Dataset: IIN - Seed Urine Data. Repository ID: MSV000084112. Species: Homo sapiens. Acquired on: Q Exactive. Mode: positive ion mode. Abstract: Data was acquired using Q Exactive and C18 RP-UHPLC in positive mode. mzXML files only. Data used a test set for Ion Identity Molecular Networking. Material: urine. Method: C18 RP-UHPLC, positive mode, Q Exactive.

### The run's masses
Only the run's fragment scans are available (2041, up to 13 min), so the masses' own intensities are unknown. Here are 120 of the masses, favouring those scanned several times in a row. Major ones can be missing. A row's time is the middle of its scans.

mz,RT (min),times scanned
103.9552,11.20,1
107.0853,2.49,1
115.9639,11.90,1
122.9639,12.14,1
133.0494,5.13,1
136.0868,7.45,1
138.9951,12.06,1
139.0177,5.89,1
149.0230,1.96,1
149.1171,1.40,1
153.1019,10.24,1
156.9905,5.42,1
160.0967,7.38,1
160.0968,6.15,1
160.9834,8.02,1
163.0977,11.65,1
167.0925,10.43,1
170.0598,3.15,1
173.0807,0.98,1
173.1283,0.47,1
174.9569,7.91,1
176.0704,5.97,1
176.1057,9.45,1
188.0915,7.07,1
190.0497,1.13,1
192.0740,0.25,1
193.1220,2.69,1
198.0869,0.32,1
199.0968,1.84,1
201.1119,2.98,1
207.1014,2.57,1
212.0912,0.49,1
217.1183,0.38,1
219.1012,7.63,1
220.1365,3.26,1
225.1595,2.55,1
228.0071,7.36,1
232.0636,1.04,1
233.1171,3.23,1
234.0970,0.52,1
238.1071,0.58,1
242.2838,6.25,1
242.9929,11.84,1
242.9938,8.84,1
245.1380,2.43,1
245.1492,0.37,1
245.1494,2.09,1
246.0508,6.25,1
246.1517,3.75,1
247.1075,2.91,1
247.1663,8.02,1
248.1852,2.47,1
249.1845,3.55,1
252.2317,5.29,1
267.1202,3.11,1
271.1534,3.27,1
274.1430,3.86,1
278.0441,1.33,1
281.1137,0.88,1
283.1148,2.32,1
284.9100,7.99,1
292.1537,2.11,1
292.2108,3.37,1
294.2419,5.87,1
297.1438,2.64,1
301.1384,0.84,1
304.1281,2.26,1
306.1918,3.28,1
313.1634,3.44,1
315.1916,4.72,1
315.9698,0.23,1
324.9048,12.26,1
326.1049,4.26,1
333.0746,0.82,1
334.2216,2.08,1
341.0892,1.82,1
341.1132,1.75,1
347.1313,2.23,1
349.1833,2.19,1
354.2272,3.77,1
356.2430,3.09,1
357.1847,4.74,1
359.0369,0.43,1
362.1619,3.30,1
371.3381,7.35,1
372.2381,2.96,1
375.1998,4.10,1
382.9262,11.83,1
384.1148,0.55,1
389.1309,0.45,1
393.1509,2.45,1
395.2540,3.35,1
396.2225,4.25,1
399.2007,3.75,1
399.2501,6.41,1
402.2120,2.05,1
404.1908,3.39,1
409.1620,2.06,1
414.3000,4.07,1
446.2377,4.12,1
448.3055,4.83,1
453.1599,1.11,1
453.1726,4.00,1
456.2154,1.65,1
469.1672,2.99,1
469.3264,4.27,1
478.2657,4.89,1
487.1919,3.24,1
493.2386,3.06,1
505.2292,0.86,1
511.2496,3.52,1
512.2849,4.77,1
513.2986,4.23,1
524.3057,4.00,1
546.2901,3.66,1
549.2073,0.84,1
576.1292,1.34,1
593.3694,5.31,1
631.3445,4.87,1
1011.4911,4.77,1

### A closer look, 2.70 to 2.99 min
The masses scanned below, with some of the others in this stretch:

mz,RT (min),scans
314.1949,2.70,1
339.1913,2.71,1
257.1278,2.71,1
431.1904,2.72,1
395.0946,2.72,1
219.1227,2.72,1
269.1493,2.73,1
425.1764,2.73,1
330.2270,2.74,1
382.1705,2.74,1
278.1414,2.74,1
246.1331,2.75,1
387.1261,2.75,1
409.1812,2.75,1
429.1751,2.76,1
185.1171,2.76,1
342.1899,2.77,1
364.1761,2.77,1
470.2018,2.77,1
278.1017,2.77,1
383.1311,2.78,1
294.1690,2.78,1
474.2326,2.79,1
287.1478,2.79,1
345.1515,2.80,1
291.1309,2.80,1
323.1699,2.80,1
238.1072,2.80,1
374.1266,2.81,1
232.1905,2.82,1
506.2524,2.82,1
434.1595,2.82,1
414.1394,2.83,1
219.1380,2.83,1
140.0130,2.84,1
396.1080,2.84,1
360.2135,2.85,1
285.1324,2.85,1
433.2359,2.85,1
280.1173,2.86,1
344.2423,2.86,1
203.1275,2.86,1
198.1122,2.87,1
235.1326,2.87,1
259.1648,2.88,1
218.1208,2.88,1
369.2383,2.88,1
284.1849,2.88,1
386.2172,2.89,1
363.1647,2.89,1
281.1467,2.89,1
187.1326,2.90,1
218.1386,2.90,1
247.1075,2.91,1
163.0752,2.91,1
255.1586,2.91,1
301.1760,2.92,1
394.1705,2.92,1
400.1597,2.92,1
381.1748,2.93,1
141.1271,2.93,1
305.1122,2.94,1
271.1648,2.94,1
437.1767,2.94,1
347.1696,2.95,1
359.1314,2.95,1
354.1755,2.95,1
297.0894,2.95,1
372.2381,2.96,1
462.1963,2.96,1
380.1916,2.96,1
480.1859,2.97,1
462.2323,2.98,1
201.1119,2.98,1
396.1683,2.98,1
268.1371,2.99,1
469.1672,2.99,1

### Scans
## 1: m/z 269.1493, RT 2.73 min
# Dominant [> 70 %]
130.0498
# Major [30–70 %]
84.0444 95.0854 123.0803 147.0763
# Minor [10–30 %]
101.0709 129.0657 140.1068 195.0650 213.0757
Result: Ion C13H21N2O4+, likely [M+H]+ of C13H20N2O4; structure open. Class: Carboxylic acids and derivatives.
Peak assignments: 84.0444 C4H6NO+; 95.0854 C7H11+; 101.0709 C4H9N2O+; 123.0803 C8H11O+; 129.0657 C5H9N2O2+; 130.0498 C5H8NO3+; 140.1068 C8H14NO+; 147.0763 C5H11N2O3+; 195.0650 C10H11O4+

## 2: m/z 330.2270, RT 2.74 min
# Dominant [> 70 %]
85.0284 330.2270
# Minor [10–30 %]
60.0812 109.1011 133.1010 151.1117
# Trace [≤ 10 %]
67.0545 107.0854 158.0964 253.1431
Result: [M+H]+ of CAR 10:1;O, C17H31NO5 (rule-based lipid annotation).
Peak assignments: 60.0812 C3H10N+; 67.0545 C5H7+; 85.0284 C4H5O2+; 107.0854 C8H11+; 109.1011 C8H13+; 133.1010 C10H13+; 151.1117 C10H15O+; 158.0964 C11H12N+; 253.1431 C14H21O4+; 330.2270 C17H32NO5+ (precursor)

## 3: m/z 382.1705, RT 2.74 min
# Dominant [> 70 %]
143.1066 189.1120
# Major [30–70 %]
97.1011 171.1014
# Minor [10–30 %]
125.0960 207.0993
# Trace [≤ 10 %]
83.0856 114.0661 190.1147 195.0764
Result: Ion C15H28NO10+, likely [M+NH4]+ of C15H24O10; structure open.
Peak assignments: 83.0856 C6H11+; 97.1011 C7H13+; 125.0960 C8H13O+; 143.1066 C8H15O2+; 171.1014 C9H15O3+; 189.1120 C9H17O4+

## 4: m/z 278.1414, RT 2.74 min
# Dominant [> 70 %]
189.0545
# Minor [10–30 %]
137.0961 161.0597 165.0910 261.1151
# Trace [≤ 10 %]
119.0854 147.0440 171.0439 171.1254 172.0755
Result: The ion is C12H24NO4S+. A better scan would help confirm this. Some main peaks are unassigned, so the spectrum may be mixed.

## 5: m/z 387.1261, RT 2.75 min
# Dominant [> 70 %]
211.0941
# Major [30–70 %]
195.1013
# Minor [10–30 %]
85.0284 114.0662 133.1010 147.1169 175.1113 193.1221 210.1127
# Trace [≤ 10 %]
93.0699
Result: Comes out with scan 3, and together they fit one molecule, C15H24O10, as [M+NH4]+ there and [M+Na]+ here. That would make the ion C15H24NaO10+.
Peak assignments: 85.0284 C4H5O2+; 93.0699 C7H9+; 133.1010 C10H13+; 147.1169 C11H15+; 175.1113 C12H15O+; 193.1221 C12H17O2+; 195.1013 C11H15O3+; 211.0941 C9H16NaO4+

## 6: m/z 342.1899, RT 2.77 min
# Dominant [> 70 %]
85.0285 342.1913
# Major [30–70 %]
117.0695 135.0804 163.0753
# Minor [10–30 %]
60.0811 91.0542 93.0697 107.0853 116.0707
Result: [M+H]+ of CAR 10:3;O2, C17H27NO6 (rule-based lipid annotation).
Peak assignments: 60.0811 C3H10N+; 85.0285 C4H5O2+; 91.0542 C7H7+; 93.0697 C7H9+; 107.0853 C8H11+; 116.0707 C5H10NO2+; 117.0695 C9H9+; 135.0804 C9H11O+; 163.0753 C10H11O2+; 342.1913 C17H28NO6+ (precursor)

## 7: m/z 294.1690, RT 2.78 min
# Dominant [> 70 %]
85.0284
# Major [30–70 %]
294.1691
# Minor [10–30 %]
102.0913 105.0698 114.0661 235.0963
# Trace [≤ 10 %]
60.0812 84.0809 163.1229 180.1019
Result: The ion is C16H24NO4+. Class: Fatty Acyls.
Peak assignments: 60.0812 C3H10N+; 84.0809 C5H10N+; 85.0284 C4H5O2+; 102.0913 C5H12NO+; 105.0698 C8H9+; 180.1019 C10H14NO2+; 235.0963 C13H15O4+; 294.1691 C16H24NO4+ (precursor)

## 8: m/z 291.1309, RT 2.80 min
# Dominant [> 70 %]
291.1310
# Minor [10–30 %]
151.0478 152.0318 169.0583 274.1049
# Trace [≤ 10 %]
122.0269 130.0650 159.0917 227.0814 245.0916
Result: Comes out with scan 1, and together they fit one molecule, C13H20N2O4, as [M+H]+ there and [M+Na]+ here. The ion is then C13H20N2NaO4+.
Peak assignments: 130.0650 C9H8N+; 151.0478 C5H8N2NaO2+; 152.0318 C5H7NNaO3+; 159.0917 C10H11N2+; 169.0583 C5H10N2NaO3+; 274.1049 C13H17NNaO4+; 291.1310 C13H20N2NaO4+ (precursor)

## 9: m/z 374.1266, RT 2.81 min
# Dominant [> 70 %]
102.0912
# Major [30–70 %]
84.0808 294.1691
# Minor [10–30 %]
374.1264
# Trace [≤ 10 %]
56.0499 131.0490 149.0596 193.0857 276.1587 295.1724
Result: Ion C16H24NO7S+, likely [M+H]+ of C16H23NO7S; structure open.
Chance of each structure for C16H23NO7S [M+H]+: O=C(CCCCc1ccc(O)c(OS(=O)(=O)O)c1)N1CCC(O)CC1 (0.46); O=C(CCCCc1ccc(O)c(OS(=O)(=O)O)c1)N1CCCC(O)C1 (in silico) (0.03); other (0.51)
Peak assignments: 84.0808 C5H10N+; 102.0912 C5H12NO+; 131.0490 C9H7O+; 149.0596 C9H9O2+; 193.0857 C11H13O3+; 276.1587 C16H22NO3+; 294.1691 C16H24NO4+; 374.1264 C16H24NO7S+ (precursor)

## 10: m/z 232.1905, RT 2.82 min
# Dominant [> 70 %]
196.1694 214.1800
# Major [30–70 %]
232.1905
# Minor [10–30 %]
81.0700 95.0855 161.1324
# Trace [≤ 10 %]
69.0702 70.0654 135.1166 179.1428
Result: Ion C12H26NO3+, likely [M+H]+ of C12H25NO3; structure open.
Peak assignments: 69.0702 C5H9+; 70.0654 C4H8N+; 81.0700 C6H9+; 95.0855 C7H11+; 135.1166 C10H15+; 161.1324 C12H17+; 179.1428 C12H19O+; 196.1694 C12H22NO+; 214.1800 C12H24NO2+; 232.1905 C12H26NO3+ (precursor)

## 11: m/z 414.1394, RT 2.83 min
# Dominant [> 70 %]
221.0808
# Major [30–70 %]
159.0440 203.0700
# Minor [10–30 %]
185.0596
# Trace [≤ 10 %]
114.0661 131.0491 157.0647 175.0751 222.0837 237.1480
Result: Ion C18H24NO10+, likely [M+NH4]+ of C18H20O10; structure open.
Chance of each structure for C18H20O10 [M+NH4]+: O=C(CCCC1OC(=O)c2ccccc21)OC1OC(C(=O)O)C(O)C(O)C1O (0.44); other (0.56)
Peak assignments: 131.0491 C9H7O+; 157.0647 C11H9O+; 159.0440 C10H7O2+; 175.0751 C11H11O2+; 185.0596 C12H9O2+; 203.0700 C12H11O3+; 221.0808 C12H13O4+; 237.1480 C14H21O3+

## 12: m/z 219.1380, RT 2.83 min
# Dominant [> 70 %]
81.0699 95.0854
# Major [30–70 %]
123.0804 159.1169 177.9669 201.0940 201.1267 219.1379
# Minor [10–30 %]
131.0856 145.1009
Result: Ion C14H19O2+, likely [M+H]+ of C14H18O2; structure open.
Peak assignments: 81.0699 C6H9+; 95.0854 C7H11+; 123.0804 C8H11O+; 131.0856 C10H11+; 145.1009 C11H13+; 159.1169 C12H15+; 201.1267 C14H17O+; 219.1379 C14H19O2+ (precursor)

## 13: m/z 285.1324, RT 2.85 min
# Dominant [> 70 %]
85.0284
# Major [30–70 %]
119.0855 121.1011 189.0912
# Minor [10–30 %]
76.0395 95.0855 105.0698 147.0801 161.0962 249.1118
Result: Ion C14H21O6+, likely [M+H]+ of C14H20O6; structure open.
Peak assignments: 85.0284 C4H5O2+; 95.0855 C7H11+; 105.0698 C8H9+; 119.0855 C9H11+; 121.1011 C9H13+; 147.0801 C10H11O+; 161.0962 C11H13O+; 189.0912 C12H13O2+; 249.1118 C14H17O4+

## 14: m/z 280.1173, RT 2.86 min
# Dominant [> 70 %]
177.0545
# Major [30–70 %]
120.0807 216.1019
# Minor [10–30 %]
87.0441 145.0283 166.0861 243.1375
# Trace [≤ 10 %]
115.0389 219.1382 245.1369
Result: Ion C14H18NO5+, likely [M+H]+ of C14H17NO5; structure open.
Peak assignments: 87.0441 C4H7O2+; 115.0389 C5H7O3+; 120.0807 C8H10N+; 145.0283 C9H5O2+; 166.0861 C9H12NO2+; 177.0545 C10H9O3+; 216.1019 C13H14NO2+

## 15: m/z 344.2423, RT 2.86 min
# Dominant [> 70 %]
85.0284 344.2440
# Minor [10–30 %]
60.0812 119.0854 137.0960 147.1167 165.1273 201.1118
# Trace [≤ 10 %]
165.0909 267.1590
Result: Lipid: CAR 11:1;O (C18H33NO5, [M+H]+). Only the carbons, unsaturation and extra oxygens of the chain are known.
Peak assignments: 60.0812 C3H10N+; 85.0284 C4H5O2+; 119.0854 C9H11+; 137.0960 C9H13O+; 147.1167 C11H15+; 165.0909 C10H13O2+; 165.1273 C11H17O+; 201.1118 C10H17O4+; 267.1590 C15H23O4+; 344.2440 C18H34NO5+ (precursor)

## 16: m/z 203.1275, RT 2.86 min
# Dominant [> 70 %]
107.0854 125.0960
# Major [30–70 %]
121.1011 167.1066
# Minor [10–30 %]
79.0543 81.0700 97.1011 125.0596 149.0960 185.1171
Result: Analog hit: 2-[(2R,5S)-5-[(2S)-2-hydroxybutyl]oxolan-2-yl]propanoic acid | CCC(O)CC1CCC(C(C)C(=O)O)O1 | [M+H]+ | delta -14.0157 | -CH2. That gives C10H18O4 ([M+H]+). Most simply one CH2 fewer (demethylated form or lower homolog), position undetermined. Treat the relationship as a lead only.
Peak assignments: 79.0543 C6H7+; 81.0700 C6H9+; 97.1011 C7H13+; 107.0854 C8H11+; 121.1011 C9H13+; 125.0596 C7H9O2+; 125.0960 C8H13O+; 149.0960 C10H13O+; 167.1066 C10H15O2+

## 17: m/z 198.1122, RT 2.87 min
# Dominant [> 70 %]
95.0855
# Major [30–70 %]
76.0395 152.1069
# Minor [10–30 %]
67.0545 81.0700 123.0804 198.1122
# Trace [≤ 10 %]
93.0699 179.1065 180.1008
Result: The ion is C10H16NO3+.
Chance of each structure for C10H15NO3 [M+H]+: Octadienoylglycine, CCCC=CCCC(=O)N=CC(=O)O (0.30); other (0.70)
Peak assignments: 67.0545 C5H7+; 76.0395 C2H6NO2+; 81.0700 C6H9+; 93.0699 C7H9+; 95.0855 C7H11+; 123.0804 C8H11O+; 152.1069 C9H14NO+; 180.1008 C10H14NO2+; 198.1122 C10H16NO3+ (precursor)

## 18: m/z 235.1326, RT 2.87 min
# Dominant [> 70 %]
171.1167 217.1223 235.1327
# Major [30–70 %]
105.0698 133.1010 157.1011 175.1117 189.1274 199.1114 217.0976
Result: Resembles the [M+H]+ spectrum of Damsin (C=C1C(=O)OC2C1CCC(C)C1CCC(=O)C12C, m/z 249.1485); the precursor differs by -CH2. That gives C14H18O3 ([M+H]+). The formula is firmer than the structure.
Peak assignments: 105.0698 C8H9+; 133.1010 C10H13+; 157.1011 C12H13+; 171.1167 C13H15+; 175.1117 C12H15O+; 189.1274 C13H17O+; 199.1114 C14H15O+; 217.1223 C14H17O2+; 235.1327 C14H19O3+ (precursor)

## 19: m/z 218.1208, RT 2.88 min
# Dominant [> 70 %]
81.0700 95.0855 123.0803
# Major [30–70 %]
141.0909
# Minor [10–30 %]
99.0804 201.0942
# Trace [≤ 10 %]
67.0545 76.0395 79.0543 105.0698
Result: Tentative composition C10H20NO2S+.
Peak assignments: 76.0395 C2H6NO2+; 79.0543 C6H7+; 81.0700 C6H9+; 95.0855 C7H11+; 99.0804 C6H11O+; 105.0698 C8H9+; 123.0803 C8H11O+; 141.0909 C8H13O2+; 201.0942 C10H17O2S+

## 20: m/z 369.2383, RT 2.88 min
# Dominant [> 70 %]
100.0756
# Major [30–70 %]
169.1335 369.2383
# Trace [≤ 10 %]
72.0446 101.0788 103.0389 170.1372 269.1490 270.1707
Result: Tentative composition C19H33N2O5+.
Peak assignments: 100.0756 C5H10NO+; 103.0389 C4H7O3+; 169.1335 C9H17N2O+; 369.2383 C19H33N2O5+ (precursor)

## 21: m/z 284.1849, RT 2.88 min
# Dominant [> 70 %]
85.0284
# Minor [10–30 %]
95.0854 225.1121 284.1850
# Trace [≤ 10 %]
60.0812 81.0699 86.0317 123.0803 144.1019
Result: Fragments are those of a acylcarnitine. Mass fits CAR 8:2, C15H25NO4, as [M+H]+.
Peak assignments: 60.0812 C3H10N+; 85.0284 C4H5O2+; 95.0854 C7H11+; 123.0803 C8H11O+; 225.1121 C12H17O4+; 284.1850 C15H26NO4+ (precursor)

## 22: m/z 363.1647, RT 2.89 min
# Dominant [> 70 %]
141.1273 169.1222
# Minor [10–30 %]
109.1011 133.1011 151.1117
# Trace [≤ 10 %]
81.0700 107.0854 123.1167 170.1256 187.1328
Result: Ion C16H27O9+, likely [M+H]+ of C16H26O9; structure open.
Peak assignments: 81.0700 C6H9+; 107.0854 C8H11+; 109.1011 C8H13+; 123.1167 C9H15+; 133.1011 C10H13+; 141.1273 C9H17O+; 151.1117 C10H15O+; 169.1222 C10H17O2+; 187.1328 C10H19O3+

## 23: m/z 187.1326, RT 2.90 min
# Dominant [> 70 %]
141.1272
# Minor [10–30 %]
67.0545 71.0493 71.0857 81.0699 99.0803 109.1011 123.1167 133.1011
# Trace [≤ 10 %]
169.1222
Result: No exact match. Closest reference: 3-hydroxy-8-undecenoic acid, CCC=CCCCCC(O)CC(=O)O ([M+H]+ 201.1485), shifted by -14.0157 (-CH2). That gives C10H18O3 ([M+H]+). The scaffold is a hypothesis.
Peak assignments: 67.0545 C5H7+; 71.0493 C4H7O+; 71.0857 C5H11+; 81.0699 C6H9+; 109.1011 C8H13+; 123.1167 C9H15+; 133.1011 C10H13+; 141.1272 C9H17O+; 169.1222 C10H17O2+

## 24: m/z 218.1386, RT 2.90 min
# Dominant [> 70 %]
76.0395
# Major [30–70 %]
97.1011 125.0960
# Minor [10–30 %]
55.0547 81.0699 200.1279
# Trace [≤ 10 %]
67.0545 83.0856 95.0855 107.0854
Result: The ion is C10H20NO4+.
Peak assignments: 55.0547 C4H7+; 67.0545 C5H7+; 76.0395 C2H6NO2+; 81.0699 C6H9+; 83.0856 C6H11+; 95.0855 C7H11+; 97.1011 C7H13+; 107.0854 C8H11+; 125.0960 C8H13O+; 200.1279 C10H18NO3+

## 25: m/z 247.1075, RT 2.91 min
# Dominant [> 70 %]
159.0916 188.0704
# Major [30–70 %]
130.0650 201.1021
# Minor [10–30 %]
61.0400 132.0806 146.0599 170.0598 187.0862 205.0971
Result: Level 2: N-Acetyltryptophan | C13H14N2O3 | [M+H]+ | [nH]1cc(CC(N=C(C)O)C(=O)O)c2ccccc12 Isomers are not excluded.
Peak assignments: 130.0650 C9H8N+ indolylmethyl (quinolinium); 132.0806 C9H10N+ (*Cc1c[nH]c2ccccc12); 146.0599 C9H8NO+; 159.0916 C10H11N2+ tryptophan immonium; 170.0598 C11H8NO+; 187.0862 C11H11N2O+; 188.0704 C11H10NO2+ (*C(Cc1c[nH]c2ccccc12)C(=O)O); 201.1021 C12H13N2O+; 205.0971 C11H13N2O2+

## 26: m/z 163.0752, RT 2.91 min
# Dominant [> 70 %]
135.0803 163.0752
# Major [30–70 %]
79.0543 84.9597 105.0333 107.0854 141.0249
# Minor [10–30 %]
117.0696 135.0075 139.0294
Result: The ion is C10H11O2+.
Peak assignments: 79.0543 C6H7+; 105.0333 C7H5O+; 107.0854 C8H11+; 117.0696 C9H9+; 135.0803 C9H11O+; 163.0752 C10H11O2+ (precursor)

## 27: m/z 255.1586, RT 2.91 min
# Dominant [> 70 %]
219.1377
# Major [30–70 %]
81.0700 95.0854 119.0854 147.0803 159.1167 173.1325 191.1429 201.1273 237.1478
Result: Ion C14H23O4+, likely [M+H]+ of C14H22O4; structure open.
Peak assignments: 81.0700 C6H9+; 95.0854 C7H11+; 119.0854 C9H11+; 159.1167 C12H15+; 173.1325 C13H17+; 191.1429 C13H19O+; 201.1273 C14H17O+; 219.1377 C14H19O2+; 237.1478 C14H21O3+

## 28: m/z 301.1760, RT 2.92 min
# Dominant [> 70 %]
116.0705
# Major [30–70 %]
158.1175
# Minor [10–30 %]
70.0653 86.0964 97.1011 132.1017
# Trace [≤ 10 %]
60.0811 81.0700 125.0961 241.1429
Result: Tentative composition C14H25N2O5+. Class: Carboxylic acids and derivatives.
Peak assignments: 60.0811 C3H10N+; 70.0653 C4H8N+; 81.0700 C6H9+; 86.0964 C5H12N+; 97.1011 C7H13+; 116.0705 C5H10NO2+; 125.0961 C8H13O+; 132.1017 C6H14NO2+; 158.1175 C8H16NO2+; 241.1429 C13H21O4+

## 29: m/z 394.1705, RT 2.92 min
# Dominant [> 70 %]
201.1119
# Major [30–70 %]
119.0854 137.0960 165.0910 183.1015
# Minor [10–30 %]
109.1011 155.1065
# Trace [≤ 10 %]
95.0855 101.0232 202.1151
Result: Ion C16H28NO10+, likely [M+NH4]+ of C16H24O10; structure open.
Peak assignments: 95.0855 C7H11+; 101.0232 C4H5O3+; 109.1011 C8H13+; 119.0854 C9H11+; 137.0960 C9H13O+; 155.1065 C9H15O2+; 165.0910 C10H13O2+; 183.1015 C10H15O3+; 201.1119 C10H17O4+

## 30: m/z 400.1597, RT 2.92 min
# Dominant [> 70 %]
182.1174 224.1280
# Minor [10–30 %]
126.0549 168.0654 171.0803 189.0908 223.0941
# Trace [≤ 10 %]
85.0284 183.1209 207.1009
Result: Ion C18H26NO9+, likely [M+H]+ of C18H25NO9; structure open.
Peak assignments: 85.0284 C4H5O2+; 126.0549 C6H8NO2+; 168.0654 C8H10NO3+; 171.0803 C12H11O+; 182.1174 C10H16NO2+; 189.0908 C12H13O2+; 207.1009 C12H15O3+; 224.1280 C12H18NO3+

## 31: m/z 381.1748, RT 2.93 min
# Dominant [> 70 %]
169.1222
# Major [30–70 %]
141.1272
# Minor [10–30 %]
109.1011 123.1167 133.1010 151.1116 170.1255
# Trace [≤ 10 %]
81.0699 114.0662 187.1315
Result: Ion C16H29O10+, likely [M+H]+ of C16H28O10; structure open.
Peak assignments: 81.0699 C6H9+; 109.1011 C8H13+; 123.1167 C9H15+; 133.1010 C10H13+; 141.1272 C9H17O+; 151.1116 C10H15O+; 169.1222 C10H17O2+

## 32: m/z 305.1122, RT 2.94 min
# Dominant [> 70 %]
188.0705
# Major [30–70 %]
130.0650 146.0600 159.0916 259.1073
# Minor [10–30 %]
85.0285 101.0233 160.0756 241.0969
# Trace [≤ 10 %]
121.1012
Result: C15H16N2O5, [M+H]+: 2-(3-carboxypropanoylamino)-3-indol-3-ylpropanoic acid or an isomer (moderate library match). O=C(O)CCC(O)=NC(Cc1c[nH]c2ccccc12)C(=O)O.
Peak assignments: 101.0233 C4H5O3+; 130.0650 C9H8N+; 146.0600 C9H8NO+; 159.0916 C10H11N2+; 160.0756 C10H10NO+; 188.0705 C11H10NO2+; 241.0969 C14H13N2O2+; 259.1073 C14H15N2O3+

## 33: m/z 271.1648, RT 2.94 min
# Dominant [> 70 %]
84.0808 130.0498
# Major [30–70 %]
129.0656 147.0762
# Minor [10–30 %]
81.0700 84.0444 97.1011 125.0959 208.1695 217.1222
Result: The ion is C13H23N2O4+.
Peak assignments: 81.0700 C6H9+; 84.0444 C4H6NO+; 84.0808 C5H10N+; 97.1011 C7H13+; 125.0959 C8H13O+; 129.0656 C5H9N2O2+; 130.0498 C5H8NO3+; 147.0762 C5H11N2O3+

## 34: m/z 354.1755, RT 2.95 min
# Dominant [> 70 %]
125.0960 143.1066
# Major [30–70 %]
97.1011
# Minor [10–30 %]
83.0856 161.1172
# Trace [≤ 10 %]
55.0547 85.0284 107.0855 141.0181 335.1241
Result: Ion C14H28NO9+, likely [M+NH4]+ of C14H24O9; structure open.
Peak assignments: 55.0547 C4H7+; 83.0856 C6H11+; 85.0284 C4H5O2+; 97.1011 C7H13+; 107.0855 C8H11+; 125.0960 C8H13O+; 141.0181 C6H5O4+; 143.1066 C8H15O2+; 161.1172 C8H17O3+

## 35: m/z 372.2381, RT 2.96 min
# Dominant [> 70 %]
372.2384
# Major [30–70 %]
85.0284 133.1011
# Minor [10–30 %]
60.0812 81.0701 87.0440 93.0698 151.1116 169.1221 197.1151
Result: acylcarnitine; CAR 12:2;O2; C19H33NO6; [M+H]+. Only the carbons, unsaturation and extra oxygens of the chain are known.
Peak assignments: 60.0812 C3H10N+; 81.0701 C6H9+; 85.0284 C4H5O2+; 87.0440 C4H7O2+; 93.0698 C7H9+; 133.1011 C10H13+; 151.1116 C10H15O+; 169.1221 C10H17O2+; 372.2384 C19H34NO6+ (precursor)

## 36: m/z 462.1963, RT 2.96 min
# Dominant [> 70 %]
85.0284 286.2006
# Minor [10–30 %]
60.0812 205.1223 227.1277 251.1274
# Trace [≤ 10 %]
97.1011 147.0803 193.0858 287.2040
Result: The ion is C20H32NO11+.
Peak assignments: 85.0284 C4H5O2+; 97.1011 C7H13+; 147.0803 C10H11O+; 193.0858 C11H13O3+; 205.1223 C13H17O2+; 227.1277 C12H19O4+; 251.1274 C14H19O4+; 286.2006 C15H28NO4+

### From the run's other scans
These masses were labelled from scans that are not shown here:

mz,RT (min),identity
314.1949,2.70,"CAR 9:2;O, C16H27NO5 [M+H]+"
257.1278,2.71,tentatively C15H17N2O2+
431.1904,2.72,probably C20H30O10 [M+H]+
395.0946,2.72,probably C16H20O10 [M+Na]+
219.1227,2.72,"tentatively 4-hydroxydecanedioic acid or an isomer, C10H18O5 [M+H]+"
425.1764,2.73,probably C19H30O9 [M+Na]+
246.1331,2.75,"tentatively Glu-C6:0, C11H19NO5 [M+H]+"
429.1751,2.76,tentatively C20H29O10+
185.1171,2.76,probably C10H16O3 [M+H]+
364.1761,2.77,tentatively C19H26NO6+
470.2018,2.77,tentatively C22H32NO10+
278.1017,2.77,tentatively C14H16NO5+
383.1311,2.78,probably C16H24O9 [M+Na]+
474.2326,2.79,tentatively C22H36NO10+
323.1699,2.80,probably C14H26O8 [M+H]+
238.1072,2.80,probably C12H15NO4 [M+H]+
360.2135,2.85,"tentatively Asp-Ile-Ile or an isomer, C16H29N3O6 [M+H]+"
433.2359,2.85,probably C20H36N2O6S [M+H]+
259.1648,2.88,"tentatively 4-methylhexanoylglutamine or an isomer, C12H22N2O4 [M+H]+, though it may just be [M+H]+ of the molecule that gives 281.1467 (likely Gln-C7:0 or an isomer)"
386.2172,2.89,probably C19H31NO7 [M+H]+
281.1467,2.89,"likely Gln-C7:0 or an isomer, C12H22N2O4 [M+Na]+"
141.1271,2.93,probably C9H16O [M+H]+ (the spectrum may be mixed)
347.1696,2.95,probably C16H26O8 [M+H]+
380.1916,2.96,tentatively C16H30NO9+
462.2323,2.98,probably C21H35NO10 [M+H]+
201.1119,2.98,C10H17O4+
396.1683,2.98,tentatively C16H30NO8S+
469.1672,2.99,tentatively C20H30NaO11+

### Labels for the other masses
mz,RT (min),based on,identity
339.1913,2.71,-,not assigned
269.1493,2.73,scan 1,probably C13H20N2O4 [M+H]+
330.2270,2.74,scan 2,"CAR 10:1;O, C17H31NO5 [M+H]+"
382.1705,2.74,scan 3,probably C15H24O10 [M+NH4]+
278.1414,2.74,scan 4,probably C12H24NO4S+ (the spectrum may be mixed)
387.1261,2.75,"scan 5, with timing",probably [M+Na]+ of the molecule that gives 382.1705 (C15H24O10)
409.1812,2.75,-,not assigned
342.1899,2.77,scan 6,"CAR 10:3;O2, C17H27NO6 [M+H]+"
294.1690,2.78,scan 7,C16H24NO4+
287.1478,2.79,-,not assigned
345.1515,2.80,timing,probably [M+Na]+ of the molecule that gives 323.1699 (C14H26O8)
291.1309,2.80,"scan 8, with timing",probably [M+Na]+ of the molecule that gives 269.1493 (C13H20N2O4)
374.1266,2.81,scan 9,probably C16H23NO7S [M+H]+
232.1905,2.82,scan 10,probably C12H25NO3 [M+H]+
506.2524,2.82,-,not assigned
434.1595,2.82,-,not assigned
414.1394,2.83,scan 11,probably C18H20O10 [M+NH4]+
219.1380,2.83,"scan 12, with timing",probably [M+H-2H2O]+ of the molecule that gives 255.1586 (C14H22O4)
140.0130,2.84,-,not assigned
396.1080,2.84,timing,probably [M+Na]+ of the molecule that gives 374.1266 (C16H23NO7S)
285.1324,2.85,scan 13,probably C14H20O6 [M+H]+
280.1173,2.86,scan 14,probably C14H17NO5 [M+H]+
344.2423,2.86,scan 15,"CAR 11:1;O, C18H33NO5 [M+H]+"
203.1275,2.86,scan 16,probably C10H18O4 [M+H]+
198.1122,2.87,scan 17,C10H16NO3+
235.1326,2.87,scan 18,probably C14H18O3 [M+H]+
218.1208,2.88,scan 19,tentatively C10H20NO2S+
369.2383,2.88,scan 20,tentatively C19H33N2O5+
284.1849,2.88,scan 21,"CAR 8:2, C15H25NO4 [M+H]+"
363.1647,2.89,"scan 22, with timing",probably [M+H-H2O]+ of the molecule that gives 381.1748 (C16H28O10)
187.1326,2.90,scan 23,probably C10H18O3 [M+H]+
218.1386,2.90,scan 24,C10H20NO4+
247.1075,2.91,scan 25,"putatively N-Acetyltryptophan, C13H14N2O3 [M+H]+"
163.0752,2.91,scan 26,C10H11O2+
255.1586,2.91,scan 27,probably C14H22O4 [M+H]+
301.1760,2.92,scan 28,tentatively C14H25N2O5+
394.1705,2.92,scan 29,probably C16H24O10 [M+NH4]+
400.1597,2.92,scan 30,probably C18H25NO9 [M+H]+
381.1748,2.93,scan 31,probably C16H28O10 [M+H]+
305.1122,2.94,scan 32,"tentatively 2-(3-carboxypropanoylamino)-3-indol-3-ylpropanoic acid or an isomer, C15H16N2O5 [M+H]+"
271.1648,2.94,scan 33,C13H23N2O4+
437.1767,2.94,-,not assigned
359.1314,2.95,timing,probably [M+Na]+ of the molecule that gives 354.1755 (C14H24O9)
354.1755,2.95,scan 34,probably C14H24O9 [M+NH4]+
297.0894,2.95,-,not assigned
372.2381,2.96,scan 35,"CAR 12:2;O2, C19H33NO6 [M+H]+"
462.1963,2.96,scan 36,C20H32NO11+
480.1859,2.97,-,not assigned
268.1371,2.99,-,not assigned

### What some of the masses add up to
- At 2.73 min, 2 masses probably come from one molecule, C13H20N2O4: 269.1493 [M+H]+ and 291.1309 [M+Na]+.
- At 2.74 min, 2 masses probably come from one molecule, C15H24O10: 382.1705 [M+NH4]+ and 387.1261 [M+Na]+.
- At 2.80 min, 2 masses probably come from one molecule, C14H26O8: 323.1699 [M+H]+ and 345.1515 [M+Na]+.
- At 2.81 min, 2 masses probably come from one molecule, C16H23NO7S: 374.1266 [M+H]+ and 396.1080 [M+Na]+.
- At 2.91 min, 2 masses probably come from one molecule, C14H22O4: 255.1586 [M+H]+ and 219.1380 [M+H-2H2O]+.
- At 2.93 min, 2 masses probably come from one molecule, C16H28O10: 381.1748 [M+H]+ and 363.1647 [M+H-H2O]+.
- At 2.95 min, 2 masses probably come from one molecule, C14H24O9: 354.1755 [M+NH4]+ and 359.1314 [M+Na]+.